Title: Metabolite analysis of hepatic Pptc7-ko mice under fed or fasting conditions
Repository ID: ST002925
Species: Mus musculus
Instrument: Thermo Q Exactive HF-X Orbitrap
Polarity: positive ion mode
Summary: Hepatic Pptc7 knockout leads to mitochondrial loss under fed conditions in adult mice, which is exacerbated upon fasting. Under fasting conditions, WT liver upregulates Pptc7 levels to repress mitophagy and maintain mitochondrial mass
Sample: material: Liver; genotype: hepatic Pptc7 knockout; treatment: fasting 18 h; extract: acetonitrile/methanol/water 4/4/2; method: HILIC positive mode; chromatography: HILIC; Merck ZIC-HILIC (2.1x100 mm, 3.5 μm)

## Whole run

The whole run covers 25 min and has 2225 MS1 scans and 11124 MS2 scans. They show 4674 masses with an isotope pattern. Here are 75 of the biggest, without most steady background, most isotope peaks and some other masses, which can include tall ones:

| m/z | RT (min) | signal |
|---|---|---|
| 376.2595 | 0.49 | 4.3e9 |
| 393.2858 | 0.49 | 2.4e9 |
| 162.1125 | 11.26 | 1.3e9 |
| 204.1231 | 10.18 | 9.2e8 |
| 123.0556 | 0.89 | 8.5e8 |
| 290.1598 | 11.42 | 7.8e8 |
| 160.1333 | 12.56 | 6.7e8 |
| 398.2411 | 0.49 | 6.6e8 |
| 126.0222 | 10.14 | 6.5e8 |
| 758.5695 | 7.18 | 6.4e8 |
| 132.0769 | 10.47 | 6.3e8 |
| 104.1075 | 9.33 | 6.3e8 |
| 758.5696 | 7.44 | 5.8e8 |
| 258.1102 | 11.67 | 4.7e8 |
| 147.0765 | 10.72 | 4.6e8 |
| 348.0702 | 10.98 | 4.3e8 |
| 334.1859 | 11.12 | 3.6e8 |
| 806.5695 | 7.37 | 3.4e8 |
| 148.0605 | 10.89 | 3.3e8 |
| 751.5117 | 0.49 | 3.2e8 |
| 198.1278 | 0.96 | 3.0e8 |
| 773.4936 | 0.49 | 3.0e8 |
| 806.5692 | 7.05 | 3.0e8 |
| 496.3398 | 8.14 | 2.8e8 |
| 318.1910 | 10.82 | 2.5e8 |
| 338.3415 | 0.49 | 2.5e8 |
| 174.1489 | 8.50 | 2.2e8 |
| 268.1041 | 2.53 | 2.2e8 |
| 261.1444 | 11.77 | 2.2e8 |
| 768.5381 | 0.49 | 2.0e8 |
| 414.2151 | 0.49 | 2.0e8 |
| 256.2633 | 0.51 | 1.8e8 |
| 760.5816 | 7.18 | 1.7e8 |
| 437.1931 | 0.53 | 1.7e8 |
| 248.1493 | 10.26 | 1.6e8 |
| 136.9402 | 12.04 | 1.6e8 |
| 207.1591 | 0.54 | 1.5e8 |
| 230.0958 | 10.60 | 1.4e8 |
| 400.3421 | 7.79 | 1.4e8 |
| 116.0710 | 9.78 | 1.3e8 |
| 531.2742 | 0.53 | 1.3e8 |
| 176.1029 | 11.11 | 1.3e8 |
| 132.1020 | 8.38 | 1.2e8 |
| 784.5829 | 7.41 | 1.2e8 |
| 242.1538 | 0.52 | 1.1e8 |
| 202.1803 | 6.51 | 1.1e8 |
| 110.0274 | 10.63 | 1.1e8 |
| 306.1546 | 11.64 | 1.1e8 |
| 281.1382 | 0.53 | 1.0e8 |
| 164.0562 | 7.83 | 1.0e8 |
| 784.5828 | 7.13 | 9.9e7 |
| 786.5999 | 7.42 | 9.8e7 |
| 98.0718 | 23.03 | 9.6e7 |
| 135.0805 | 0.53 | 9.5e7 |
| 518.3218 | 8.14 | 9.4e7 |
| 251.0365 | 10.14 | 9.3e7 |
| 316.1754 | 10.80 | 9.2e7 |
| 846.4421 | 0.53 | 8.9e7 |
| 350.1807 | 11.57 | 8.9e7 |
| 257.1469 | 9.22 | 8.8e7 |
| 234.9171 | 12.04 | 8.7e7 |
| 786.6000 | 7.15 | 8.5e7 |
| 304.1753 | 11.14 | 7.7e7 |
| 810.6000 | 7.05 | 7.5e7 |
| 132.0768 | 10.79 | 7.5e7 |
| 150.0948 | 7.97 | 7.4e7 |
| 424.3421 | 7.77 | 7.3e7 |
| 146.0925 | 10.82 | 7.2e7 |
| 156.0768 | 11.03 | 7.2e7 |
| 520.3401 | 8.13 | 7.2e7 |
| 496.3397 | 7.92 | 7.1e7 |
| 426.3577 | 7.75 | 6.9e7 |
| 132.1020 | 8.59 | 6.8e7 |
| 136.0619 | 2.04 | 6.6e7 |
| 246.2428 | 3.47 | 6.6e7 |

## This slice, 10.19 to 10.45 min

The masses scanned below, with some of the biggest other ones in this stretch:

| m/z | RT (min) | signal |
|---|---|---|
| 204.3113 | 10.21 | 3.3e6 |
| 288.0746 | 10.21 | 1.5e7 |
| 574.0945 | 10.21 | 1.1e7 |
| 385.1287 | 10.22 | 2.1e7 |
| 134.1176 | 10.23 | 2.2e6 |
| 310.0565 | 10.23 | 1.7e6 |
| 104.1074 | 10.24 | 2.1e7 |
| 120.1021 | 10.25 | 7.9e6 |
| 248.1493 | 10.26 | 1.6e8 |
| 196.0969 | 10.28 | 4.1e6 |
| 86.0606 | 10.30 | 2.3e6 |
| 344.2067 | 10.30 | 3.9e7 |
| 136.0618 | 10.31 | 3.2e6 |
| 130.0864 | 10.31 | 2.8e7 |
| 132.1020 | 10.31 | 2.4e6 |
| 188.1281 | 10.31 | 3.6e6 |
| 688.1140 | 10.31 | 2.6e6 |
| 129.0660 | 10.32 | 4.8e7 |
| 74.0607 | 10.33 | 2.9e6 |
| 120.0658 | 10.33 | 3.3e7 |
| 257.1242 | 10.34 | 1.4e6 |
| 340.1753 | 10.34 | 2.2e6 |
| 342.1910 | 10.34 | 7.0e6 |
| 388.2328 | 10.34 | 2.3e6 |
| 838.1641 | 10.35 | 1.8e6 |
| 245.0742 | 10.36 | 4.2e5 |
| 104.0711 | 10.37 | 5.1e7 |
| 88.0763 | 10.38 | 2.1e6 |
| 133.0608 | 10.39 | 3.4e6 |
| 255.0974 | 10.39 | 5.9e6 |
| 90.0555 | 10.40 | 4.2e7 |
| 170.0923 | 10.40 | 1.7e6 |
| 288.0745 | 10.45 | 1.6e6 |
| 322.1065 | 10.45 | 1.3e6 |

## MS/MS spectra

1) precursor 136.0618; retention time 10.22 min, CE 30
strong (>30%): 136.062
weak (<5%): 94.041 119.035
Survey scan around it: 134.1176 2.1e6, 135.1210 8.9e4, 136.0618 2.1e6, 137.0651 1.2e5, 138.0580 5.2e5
The ion is C5H6N5+. Possibly formed in the source. Confidence 1.00.
Peak assignments:
136.062 C5H6N5+ (precursor)
119.035 C5H3N4+ loss of NH3
94.041 C4H4N3+ loss of CH2N2

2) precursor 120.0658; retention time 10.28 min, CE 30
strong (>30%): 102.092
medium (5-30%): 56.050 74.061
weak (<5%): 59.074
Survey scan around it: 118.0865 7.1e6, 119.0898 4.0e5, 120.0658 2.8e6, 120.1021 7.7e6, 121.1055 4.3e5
The ion is C4H10NO3+. Much of the strong signal is not assigned to this ion. The spectrum may be mixed.

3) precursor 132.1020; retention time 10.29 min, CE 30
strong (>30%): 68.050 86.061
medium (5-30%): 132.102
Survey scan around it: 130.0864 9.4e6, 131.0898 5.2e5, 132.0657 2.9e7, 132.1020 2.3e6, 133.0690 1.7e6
[M+H]+ of C6H13NO2; a weak lead is Leucine, CC(C)CC(N)C(=O)O or something close to it. Confidence 0.53. The spectrum may be mixed.
Peak assignments:
132.102 C6H14NO2+ (precursor)
86.061 C4H8NO+ loss of C2H6O
68.050 C4H6N+

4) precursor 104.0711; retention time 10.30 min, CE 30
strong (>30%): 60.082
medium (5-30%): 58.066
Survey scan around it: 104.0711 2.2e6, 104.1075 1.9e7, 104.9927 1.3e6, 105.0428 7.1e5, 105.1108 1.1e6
Ion C4H10NO2+, likely [M+H]+ of C4H9NO2; structure open. Confidence 0.74. The spectrum may be mixed.
Peak assignments:
60.082 C3H10N+ loss of CO2
58.066 C3H8N+ loss of CH2O2

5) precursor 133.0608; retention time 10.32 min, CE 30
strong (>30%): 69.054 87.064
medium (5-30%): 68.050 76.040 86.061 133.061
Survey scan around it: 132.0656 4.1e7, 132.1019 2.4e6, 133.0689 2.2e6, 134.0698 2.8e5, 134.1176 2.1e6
Ion C4H9N2O3+, likely [M+H]+ of C4H8N2O3; structure open. The spectrum may be mixed.

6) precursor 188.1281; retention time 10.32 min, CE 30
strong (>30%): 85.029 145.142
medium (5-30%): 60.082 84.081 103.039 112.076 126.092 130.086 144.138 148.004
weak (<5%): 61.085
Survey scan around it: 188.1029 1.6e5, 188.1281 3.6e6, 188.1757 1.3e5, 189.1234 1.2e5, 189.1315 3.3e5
Ion formula probably C9H18NO3+. Confidence 0.89.
Possible structures for C9H18NO3 [M]+ (probability):
11% C=COC(=O)CC(O)C[N+](C)(C)C (in silico)
6% [(2R)-3-carboxy-2-ethenoxypropyl]-trimethylazanium, C=COC(CC(=O)O)C[N+](C)(C)C
83% not listed
Peak assignments:
144.138 C8H18NO+ loss of CO2
130.086 C6H12NO2+ loss of C3H6O
126.092 C7H12NO+ loss of C2H6O2
112.076 C6H10NO+ loss of C3H8O2
103.039 C4H7O3+ loss of C5H11N
85.029 C4H5O2+
84.081 C5H10N+
60.082 C3H10N+

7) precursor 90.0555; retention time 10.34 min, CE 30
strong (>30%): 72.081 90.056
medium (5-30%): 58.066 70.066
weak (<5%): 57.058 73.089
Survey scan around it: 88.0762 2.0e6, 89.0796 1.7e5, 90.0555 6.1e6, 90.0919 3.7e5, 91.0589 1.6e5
No formula scored well. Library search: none.

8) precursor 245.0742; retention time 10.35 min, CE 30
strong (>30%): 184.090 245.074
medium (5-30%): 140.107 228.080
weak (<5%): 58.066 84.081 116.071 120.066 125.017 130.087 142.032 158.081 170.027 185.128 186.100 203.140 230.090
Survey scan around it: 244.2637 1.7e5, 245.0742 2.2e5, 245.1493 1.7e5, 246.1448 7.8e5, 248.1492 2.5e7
Small ions: 120.066 C4H10NO3+, 116.071 C5H10NO2+. No formula scored well. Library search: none. The spectrum may be mixed.

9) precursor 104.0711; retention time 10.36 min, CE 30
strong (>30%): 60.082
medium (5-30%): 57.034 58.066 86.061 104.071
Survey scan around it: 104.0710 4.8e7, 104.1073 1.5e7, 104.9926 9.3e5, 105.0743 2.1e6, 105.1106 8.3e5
Ion C4H10NO2+, likely [M+H]+ of C4H9NO2; structure open. Confidence 0.73.
Peak assignments:
104.071 C4H10NO2+ (precursor)
86.061 C4H8NO+ loss of H2O
60.082 C3H10N+ loss of CO2
58.066 C3H8N+ loss of CH2O2
57.034 C3H5O+ loss of CH5NO

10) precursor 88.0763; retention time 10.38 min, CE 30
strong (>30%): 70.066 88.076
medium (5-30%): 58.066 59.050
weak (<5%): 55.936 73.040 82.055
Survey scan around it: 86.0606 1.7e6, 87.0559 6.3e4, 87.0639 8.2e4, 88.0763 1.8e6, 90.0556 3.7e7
Ion C4H10NO+, likely [M+H]+ of C4H9NO; structure open. Confidence 0.84.
Possible structures for C4H9NO [M+H]+ (probability):
12% 3-aminobut-3-en-2-ol, C=C(N)C(C)O
4% 1-aminobut-3-en-1-ol, C=CCC(N)O
4% 2-methylazetidin-2-ol, CC1(O)CCN1
80% not listed
Peak assignments:
88.076 C4H10NO+ (precursor)
70.066 C4H8N+ loss of H2O
59.050 C3H7O+ loss of CH3N
58.066 C3H8N+ loss of CH2O

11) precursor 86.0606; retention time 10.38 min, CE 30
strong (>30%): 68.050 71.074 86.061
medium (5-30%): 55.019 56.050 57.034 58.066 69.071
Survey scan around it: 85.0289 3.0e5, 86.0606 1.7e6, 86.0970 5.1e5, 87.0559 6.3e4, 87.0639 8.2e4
Ion C4H8NO+, likely [M+H]+ of C4H7NO; structure open.

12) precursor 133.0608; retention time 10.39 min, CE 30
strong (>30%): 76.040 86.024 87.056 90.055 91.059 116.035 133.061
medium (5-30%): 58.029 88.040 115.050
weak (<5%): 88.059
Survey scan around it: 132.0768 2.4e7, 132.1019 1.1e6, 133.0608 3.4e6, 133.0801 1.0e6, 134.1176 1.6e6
Ion C4H9N2O3+, likely [M+H]+ of C4H8N2O3; structure open. Confidence 1.00. Class: Carboxylic acids and derivatives.
Peak assignments:
133.061 C4H9N2O3+ (precursor)
116.035 C4H6NO3+ loss of NH3
115.050 C4H7N2O2+ loss of H2O
90.055 C3H8NO2+ loss of HNCO
88.040 C3H6NO2+ loss of CH3NO
87.056 C3H7N2O+ loss of CH2O2
86.024 C3H4NO2+ loss of CH5NO
76.040 C2H6NO2+ loss of C2H3NO
58.029 C2H4NO+ loss of C2H5NO2

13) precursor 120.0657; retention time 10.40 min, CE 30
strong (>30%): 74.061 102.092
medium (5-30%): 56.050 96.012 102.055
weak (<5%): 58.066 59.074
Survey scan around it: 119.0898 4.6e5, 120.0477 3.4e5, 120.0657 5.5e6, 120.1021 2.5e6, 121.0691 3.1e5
[M+H]+ of C4H9NO3, probably threonine, CC(O)C(N)C(=O)O.

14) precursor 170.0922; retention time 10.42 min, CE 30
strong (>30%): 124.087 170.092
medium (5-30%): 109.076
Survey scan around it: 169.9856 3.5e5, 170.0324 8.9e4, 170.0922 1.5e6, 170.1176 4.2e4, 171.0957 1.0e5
[M+H]+ of C7H11N3O2; best candidate, uncertain: 1-Methyl-L-histidine, Cn1cnc(CC(N)C(=O)O)c1. Confidence 0.60.
Possible structures for C7H11N3O2 [M+H]+ (probability):
60% 1-Methyl-L-histidine, Cn1cnc(CC(N)C(=O)O)c1
4% 3-methylhistidine, Cn1cncc1CC(N)C(=O)O
36% not listed
Peak assignments:
170.092 C7H12N3O2+ (precursor)
124.087 C6H10N3+ loss of CH2O2
109.076 C6H9N2+ loss of CH3NO2

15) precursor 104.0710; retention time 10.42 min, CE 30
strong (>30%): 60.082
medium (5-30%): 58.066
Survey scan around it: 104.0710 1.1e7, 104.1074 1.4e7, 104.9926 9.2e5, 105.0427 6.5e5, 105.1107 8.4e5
Ion C4H10NO2+, likely [M+H]+ of C4H9NO2; structure open. Confidence 0.74. The spectrum may be mixed.
Peak assignments:
60.082 C3H10N+ loss of CO2
58.066 C3H8N+ loss of CH2O2

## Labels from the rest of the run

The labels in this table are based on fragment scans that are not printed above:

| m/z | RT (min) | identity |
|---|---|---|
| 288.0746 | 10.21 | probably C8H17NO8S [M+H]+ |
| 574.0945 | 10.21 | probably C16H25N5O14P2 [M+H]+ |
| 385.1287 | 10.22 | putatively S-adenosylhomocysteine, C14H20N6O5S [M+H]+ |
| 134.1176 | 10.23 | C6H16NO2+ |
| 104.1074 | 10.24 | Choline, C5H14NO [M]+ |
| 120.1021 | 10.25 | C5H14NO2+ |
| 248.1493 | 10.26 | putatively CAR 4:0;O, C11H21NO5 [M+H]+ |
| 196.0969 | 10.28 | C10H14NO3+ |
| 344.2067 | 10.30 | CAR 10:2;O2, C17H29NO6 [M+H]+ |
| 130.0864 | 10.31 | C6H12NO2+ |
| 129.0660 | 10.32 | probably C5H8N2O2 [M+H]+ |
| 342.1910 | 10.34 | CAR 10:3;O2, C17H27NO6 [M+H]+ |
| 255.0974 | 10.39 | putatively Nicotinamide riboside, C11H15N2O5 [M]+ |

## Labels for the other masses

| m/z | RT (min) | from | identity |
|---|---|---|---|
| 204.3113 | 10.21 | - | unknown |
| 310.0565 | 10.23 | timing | probably [M+Na]+ of the molecule that gives 288.0746 (C8H17NO8S) |
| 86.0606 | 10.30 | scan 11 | probably C4H7NO [M+H]+ |
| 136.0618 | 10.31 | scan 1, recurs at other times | C5H6N5+ (perhaps background, or a peak's tail) |
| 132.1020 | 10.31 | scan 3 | tentatively Leucine or an isomer, C6H13NO2 [M+H]+ (the spectrum may be mixed) |
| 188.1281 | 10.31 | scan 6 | tentatively C9H18NO3+ |
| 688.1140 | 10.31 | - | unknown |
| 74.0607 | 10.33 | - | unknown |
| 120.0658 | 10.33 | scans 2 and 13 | likely threonine, C4H9NO3 [M+H]+ |
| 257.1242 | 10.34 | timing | probably [2M+H]+ of the molecule that gives 129.0660 (C5H8N2O2) |
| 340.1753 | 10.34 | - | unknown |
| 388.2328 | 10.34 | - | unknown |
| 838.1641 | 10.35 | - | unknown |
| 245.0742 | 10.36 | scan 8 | unknown |
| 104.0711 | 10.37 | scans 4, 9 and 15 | probably C4H9NO2 [M+H]+ (the spectrum may be mixed) |
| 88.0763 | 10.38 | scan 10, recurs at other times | probably C4H9NO [M+H]+ (perhaps background, or a peak's tail) |
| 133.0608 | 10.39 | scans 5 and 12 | probably C4H8N2O3 [M+H]+ (the spectrum may be mixed) |
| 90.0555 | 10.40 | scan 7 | unknown |
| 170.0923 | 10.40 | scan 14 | tentatively 1-Methyl-L-histidine, C7H11N3O2 [M+H]+ |
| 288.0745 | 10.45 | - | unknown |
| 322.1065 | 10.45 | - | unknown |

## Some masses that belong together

- At 10.21 min, 2 masses probably come from one molecule, C8H17NO8S: 288.0746 [M+H]+ and 310.0565 [M+Na]+.
- At 10.32 min, 2 masses probably come from one molecule, C5H8N2O2: 129.0660 [M+H]+ and 257.1242 [2M+H]+.